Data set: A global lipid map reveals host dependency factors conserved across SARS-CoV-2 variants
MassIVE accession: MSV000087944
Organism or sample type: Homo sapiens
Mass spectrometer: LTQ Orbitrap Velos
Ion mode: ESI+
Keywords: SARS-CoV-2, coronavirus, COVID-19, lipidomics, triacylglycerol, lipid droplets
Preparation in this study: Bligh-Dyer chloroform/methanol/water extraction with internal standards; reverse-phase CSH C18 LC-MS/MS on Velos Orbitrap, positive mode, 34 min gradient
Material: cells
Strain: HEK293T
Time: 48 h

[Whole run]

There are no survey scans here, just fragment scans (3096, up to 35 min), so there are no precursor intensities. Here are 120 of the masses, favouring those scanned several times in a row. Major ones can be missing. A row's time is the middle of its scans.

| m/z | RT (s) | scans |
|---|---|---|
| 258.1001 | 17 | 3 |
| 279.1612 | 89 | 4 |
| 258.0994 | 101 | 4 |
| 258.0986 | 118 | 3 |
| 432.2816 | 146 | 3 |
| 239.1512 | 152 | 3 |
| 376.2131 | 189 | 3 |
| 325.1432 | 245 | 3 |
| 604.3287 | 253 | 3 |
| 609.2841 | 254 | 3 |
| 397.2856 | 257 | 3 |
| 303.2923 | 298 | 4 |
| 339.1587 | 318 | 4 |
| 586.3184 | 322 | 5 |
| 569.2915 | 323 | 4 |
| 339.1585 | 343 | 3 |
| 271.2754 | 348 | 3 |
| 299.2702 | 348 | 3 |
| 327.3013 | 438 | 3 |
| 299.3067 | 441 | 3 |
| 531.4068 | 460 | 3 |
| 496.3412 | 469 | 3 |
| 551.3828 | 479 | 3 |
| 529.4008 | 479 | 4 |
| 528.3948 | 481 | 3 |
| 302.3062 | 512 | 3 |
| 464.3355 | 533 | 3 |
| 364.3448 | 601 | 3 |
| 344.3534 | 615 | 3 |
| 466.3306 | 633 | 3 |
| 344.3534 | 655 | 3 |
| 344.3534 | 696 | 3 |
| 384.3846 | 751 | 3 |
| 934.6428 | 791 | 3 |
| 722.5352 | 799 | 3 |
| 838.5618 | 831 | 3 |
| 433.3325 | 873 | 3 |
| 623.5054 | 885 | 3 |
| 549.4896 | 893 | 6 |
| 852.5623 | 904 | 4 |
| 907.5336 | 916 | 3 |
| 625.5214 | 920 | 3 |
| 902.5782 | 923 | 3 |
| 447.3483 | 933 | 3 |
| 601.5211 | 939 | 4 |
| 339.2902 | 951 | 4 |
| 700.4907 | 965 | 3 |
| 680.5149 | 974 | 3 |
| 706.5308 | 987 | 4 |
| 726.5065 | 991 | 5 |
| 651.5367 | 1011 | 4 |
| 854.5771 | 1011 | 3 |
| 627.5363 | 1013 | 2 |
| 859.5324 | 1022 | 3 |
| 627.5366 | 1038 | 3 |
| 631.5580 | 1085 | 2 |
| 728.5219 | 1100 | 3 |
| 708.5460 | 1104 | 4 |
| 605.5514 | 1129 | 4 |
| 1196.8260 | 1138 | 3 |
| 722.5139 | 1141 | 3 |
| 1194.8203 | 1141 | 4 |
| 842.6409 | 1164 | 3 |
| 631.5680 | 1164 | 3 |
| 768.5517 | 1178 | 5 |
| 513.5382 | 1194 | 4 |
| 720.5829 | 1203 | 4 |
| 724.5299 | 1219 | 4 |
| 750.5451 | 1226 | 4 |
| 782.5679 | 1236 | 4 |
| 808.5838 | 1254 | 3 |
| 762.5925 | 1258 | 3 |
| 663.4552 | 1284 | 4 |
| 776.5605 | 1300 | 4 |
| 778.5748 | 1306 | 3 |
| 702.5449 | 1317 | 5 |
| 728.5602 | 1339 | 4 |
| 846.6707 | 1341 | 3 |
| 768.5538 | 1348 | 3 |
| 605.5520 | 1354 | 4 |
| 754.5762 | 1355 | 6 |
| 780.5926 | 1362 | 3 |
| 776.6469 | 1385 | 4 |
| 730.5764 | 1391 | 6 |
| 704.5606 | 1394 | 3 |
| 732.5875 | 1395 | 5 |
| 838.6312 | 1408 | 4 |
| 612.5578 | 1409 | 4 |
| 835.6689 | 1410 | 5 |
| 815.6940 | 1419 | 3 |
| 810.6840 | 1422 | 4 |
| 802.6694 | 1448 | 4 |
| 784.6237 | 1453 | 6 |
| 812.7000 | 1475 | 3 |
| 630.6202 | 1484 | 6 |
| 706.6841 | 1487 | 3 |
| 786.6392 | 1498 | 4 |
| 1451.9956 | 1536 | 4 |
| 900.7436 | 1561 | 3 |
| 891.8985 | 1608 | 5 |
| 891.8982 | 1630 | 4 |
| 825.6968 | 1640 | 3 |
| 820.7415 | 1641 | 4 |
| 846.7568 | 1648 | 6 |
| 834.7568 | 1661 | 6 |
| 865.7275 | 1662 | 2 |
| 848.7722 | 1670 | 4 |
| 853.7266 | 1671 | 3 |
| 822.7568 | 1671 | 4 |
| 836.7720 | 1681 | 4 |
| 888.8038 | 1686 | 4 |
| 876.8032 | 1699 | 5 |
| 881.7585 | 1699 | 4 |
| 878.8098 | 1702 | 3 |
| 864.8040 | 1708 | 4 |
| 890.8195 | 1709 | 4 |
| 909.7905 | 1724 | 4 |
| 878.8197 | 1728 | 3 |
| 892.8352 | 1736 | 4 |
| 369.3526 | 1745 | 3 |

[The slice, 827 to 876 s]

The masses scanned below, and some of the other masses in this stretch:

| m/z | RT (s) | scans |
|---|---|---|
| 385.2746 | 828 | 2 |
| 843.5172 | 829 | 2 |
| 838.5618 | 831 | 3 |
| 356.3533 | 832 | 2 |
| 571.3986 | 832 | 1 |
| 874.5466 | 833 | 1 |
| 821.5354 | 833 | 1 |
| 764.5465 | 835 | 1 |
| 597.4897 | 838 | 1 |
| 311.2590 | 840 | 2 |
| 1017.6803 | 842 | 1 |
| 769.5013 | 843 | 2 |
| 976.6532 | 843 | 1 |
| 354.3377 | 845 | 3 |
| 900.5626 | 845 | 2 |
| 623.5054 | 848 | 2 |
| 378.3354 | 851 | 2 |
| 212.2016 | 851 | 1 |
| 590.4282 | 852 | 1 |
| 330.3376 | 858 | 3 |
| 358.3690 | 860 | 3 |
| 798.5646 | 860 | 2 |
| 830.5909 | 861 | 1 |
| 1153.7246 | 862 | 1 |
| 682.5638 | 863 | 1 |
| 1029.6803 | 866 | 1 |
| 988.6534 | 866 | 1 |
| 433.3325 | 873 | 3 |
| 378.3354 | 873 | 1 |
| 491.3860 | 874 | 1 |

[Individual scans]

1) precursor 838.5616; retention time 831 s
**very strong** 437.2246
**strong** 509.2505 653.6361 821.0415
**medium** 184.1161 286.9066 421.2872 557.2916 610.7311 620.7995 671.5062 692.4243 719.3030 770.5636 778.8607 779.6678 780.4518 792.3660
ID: Tentative composition C46H81NO10P+.

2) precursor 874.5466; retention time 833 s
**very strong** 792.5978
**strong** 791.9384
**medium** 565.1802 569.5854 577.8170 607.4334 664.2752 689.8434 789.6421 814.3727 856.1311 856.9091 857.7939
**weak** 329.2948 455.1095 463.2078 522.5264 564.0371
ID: Tentative composition C45H81NO13P+. This ion alone may not settle the call. Some main peaks are unassigned, so the spectrum may be mixed.

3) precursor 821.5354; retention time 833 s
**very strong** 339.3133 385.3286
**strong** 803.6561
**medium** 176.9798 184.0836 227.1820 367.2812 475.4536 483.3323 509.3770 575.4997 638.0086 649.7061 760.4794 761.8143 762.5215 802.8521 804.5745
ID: Tentative composition C46H78O10P+. A better scan would help confirm this. Some main peaks are unassigned, so the spectrum may be mixed.

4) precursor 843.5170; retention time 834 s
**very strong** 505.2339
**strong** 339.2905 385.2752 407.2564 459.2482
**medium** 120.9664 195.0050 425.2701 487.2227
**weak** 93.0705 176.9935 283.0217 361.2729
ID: Tentative composition C46H77NaO10P+.
Annotated peaks: 339.2905: C21H39O3+ | 385.2752: C25H37O3+ | 425.2701: C27H37O4+ | 459.2482: C21H41NaO7P+ | 487.2227: C25H37NaO6P+ | 505.2339: C25H39NaO7P+

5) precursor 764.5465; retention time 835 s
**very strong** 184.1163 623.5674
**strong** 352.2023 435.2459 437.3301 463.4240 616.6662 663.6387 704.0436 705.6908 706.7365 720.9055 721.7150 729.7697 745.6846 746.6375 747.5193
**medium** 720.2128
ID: Tentative composition C40H79NO10P+. A better scan would help confirm this.

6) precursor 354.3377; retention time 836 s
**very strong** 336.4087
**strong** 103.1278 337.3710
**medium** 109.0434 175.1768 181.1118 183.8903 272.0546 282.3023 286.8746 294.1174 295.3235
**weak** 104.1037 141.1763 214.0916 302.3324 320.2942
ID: Tentative composition C22H44NO2+. Some main peaks are unassigned, so the spectrum may be mixed.

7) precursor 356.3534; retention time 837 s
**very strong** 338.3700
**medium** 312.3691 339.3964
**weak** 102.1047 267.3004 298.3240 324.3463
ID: Composition C22H46NO2+; not identified further. Some main peaks are unassigned, so the spectrum may be mixed.

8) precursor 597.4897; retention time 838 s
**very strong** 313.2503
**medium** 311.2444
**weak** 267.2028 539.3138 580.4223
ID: Tentative composition C39H65O4+.

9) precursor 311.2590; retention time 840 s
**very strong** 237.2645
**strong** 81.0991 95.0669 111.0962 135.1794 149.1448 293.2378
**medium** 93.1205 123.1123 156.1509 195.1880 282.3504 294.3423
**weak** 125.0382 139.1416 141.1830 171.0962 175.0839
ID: Composition C19H35O3+; not identified further. A better scan would help confirm this. Some main peaks are unassigned, so the spectrum may be mixed.

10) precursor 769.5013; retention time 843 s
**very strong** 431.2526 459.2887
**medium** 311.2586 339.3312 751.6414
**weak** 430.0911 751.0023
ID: Tentative composition C40H75NaO10P+. This ion alone may not settle the call.

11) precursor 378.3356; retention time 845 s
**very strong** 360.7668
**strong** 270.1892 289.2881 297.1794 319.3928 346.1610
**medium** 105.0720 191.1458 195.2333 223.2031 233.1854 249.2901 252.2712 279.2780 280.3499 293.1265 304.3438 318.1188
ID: Composition C22H45NNaO2+; not identified further. This ion alone may not settle the call. Some main peaks are unassigned, so the spectrum may be mixed.

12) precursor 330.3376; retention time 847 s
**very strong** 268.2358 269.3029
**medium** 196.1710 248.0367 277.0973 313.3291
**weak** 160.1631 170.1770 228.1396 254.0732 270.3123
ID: Tentative composition C20H44NO2+. Some main peaks are unassigned, so the spectrum may be mixed.

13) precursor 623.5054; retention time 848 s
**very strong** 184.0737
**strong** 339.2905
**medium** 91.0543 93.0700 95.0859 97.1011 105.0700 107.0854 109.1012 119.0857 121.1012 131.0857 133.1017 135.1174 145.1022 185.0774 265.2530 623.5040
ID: Ranked ion formulas (unconfirmed): C41H67O4+ 0.85. If C41H67O4+: assigned ions: 339.2905 C21H39O3+, 265.2530 C18H33O+, 145.1022 C11H13+, 135.1174 C10H15+, 133.1017 C10H13+, 131.0857 C10H11+, 121.1012 C9H13+, 119.0857 C9H11+, 109.1012 C8H13+, 107.0854 C8H11+, 105.0700 C8H9+, 97.1011 C7H13+, 95.0859 C7H11+, 93.0700 C7H9+, 91.0543 C7H7+.

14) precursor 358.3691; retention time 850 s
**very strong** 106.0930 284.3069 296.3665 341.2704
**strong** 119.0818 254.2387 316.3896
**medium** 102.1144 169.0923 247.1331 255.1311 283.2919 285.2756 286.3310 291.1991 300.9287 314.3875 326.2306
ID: Tentative composition C22H48NO2+. Some main peaks are unassigned, so the spectrum may be mixed.

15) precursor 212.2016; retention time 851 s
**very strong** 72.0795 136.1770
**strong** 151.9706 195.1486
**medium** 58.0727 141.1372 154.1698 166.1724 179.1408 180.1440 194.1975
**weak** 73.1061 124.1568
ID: Tentative composition C13H26NO+. A better scan would help confirm this. Some main peaks are unassigned, so the spectrum may be mixed.

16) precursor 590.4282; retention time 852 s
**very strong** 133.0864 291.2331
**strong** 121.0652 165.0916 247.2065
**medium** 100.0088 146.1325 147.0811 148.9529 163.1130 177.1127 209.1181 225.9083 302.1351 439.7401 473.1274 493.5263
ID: [M+NH4]+ of C31H56O9; a weak lead is CCCCCCCCCc1ccc(OCCOCCOCCOCCOCCOCCOCCOCCO)cc1 or something close to it.
Annotated peaks: 121.0652: C8H9O+ | 147.0811: C10H11O+ | 163.1130: C11H15O+ | 165.0916: C10H13O2+ | 209.1181: C12H17O3+ | 247.2065: C17H27O+ | 291.2331: C19H31O2+
Chance of each structure for C31H56O9 [M+NH4]+: 34% CCCCCCCCCc1ccc(OCCOCCOCCOCCOCCOCCOCCOCCO)cc1 | 4% CCC(C)CCC(CC)c1ccc(OCCOCCOCCOCCOCCOCCOCCOCCO)cc1 | 4% CCCCCCC(C)(C)c1ccc(OCCOCCOCCOCCOCCOCCOCCOCCO)cc1 | 3% CCCCC(CCCC)c1ccc(OCCOCCOCCOCCOCCOCCOCCOCCO)cc1 | 55% other

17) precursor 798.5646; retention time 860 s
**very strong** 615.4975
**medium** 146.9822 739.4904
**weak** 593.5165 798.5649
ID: Likely formula C42H82NO9P ([M+Na]+, ion C42H82NNaO9P+).
Annotated peaks: 146.9822: C2H5NaO4P+ | 615.4975: C37H68NaO5+ loss of C5H14NO4P | 739.4904: C39H73NaO9P+ loss of C3H9N | 798.5649: C42H82NNaO9P+ (precursor)

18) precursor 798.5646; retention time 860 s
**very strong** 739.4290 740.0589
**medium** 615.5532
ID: Tentative composition C42H82NNaO9P+. A better scan would help confirm this. Some main peaks are unassigned, so the spectrum may be mixed.

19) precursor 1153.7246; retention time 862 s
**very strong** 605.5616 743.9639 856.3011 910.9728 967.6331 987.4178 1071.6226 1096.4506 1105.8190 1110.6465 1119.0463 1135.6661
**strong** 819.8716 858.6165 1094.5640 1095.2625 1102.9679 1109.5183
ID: Tentative composition C57H105N2O21+. This ion alone may not settle the call. Some main peaks are unassigned, so the spectrum may be mixed.

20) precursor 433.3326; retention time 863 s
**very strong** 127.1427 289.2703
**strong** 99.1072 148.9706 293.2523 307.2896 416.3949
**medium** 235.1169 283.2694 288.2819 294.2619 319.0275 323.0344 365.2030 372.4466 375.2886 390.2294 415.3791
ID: Tentative composition C27H45O4+. A better scan would help confirm this. Some main peaks are unassigned, so the spectrum may be mixed.

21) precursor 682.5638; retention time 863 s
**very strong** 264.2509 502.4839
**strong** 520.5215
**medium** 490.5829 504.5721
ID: Tentatively the lipid HexCer 34:1;O2 (C40H77NO8, [M+H-H2O]+). A better scan would help confirm this.
Annotated peaks: 502.4839: C30H64NO4+ loss of C10H12O3

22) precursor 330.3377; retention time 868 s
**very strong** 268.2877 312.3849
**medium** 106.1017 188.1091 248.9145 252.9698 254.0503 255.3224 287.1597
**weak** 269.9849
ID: Composition C20H44NO2+; not identified further. A better scan would help confirm this. Some main peaks are unassigned, so the spectrum may be mixed.

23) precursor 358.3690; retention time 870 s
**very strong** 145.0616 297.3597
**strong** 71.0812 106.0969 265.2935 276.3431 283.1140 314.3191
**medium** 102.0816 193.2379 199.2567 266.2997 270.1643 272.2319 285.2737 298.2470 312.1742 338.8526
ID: Tentative composition C22H48NO2+.

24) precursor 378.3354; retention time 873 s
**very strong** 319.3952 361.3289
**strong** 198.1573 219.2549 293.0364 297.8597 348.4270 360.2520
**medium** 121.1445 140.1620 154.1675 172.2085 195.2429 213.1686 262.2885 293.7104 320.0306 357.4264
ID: Composition C22H45NNaO2+; not identified further. This ion alone may not settle the call. Some main peaks are unassigned, so the spectrum may be mixed.

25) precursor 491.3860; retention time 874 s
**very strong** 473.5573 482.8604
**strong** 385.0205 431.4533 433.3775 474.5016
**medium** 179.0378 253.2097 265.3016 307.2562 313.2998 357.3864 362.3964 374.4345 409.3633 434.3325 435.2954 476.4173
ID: Composition C29H51N2O4+; not identified further. A better scan would help confirm this. Some main peaks are unassigned, so the spectrum may be mixed.

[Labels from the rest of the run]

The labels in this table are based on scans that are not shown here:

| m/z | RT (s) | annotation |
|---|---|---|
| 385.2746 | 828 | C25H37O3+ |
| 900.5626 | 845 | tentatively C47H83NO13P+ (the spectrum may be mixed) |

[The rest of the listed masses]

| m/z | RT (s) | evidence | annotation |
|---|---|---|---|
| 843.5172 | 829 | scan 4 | tentatively C46H77NaO10P+ |
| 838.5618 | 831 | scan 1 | tentatively C46H81NO10P+ |
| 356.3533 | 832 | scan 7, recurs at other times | probably C22H46NO2+ (the spectrum may be mixed) (perhaps background, or a peak's tail) |
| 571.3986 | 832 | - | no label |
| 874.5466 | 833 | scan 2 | tentatively C45H81NO13P+ (the spectrum may be mixed) |
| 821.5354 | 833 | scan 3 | tentatively C46H78O10P+ (the spectrum may be mixed) |
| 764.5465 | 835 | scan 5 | tentatively C40H79NO10P+ |
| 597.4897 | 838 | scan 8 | tentatively C39H65O4+ |
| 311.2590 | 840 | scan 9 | probably C19H35O3+ (the spectrum may be mixed) |
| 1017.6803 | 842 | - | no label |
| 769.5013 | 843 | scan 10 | tentatively C40H75NaO10P+ |
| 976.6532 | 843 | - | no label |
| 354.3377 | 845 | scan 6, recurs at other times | tentatively C22H44NO2+ (the spectrum may be mixed) (perhaps background, or a peak's tail) |
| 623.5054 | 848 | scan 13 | no label |
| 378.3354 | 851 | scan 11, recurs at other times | probably C22H45NNaO2+ (the spectrum may be mixed) (perhaps background, or a peak's tail) |
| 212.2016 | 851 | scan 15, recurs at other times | tentatively C13H26NO+ (the spectrum may be mixed) (perhaps background, or a peak's tail) |
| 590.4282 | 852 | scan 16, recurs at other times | tentatively CCCCCCCCCc1ccc(OCCOCCOCCOCCOCCOCCOCCOCCO)cc1 or an isomer, C31H56O9 [M+NH4]+, usually a lab contaminant (perhaps background, or a peak's tail) |
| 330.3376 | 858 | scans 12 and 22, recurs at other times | tentatively C20H44NO2+ (the spectrum may be mixed) (perhaps background, or a peak's tail) |
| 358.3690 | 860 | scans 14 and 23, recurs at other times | tentatively C22H48NO2+ (the spectrum may be mixed) (perhaps background, or a peak's tail) |
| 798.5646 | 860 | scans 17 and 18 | probably C42H82NO9P [M+Na]+ |
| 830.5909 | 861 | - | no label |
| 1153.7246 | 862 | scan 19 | tentatively C57H105N2O21+ (the spectrum may be mixed) |
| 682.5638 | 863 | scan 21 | tentatively HexCer 34:1;O2, C40H77NO8 [M+H-H2O]+ |
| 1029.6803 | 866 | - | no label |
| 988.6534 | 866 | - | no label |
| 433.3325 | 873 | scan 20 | tentatively C27H45O4+ (the spectrum may be mixed) |
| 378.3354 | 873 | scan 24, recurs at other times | probably C22H45NNaO2+ (the spectrum may be mixed) (perhaps background, or a peak's tail) |
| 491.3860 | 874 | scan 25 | probably C29H51N2O4+ (the spectrum may be mixed) |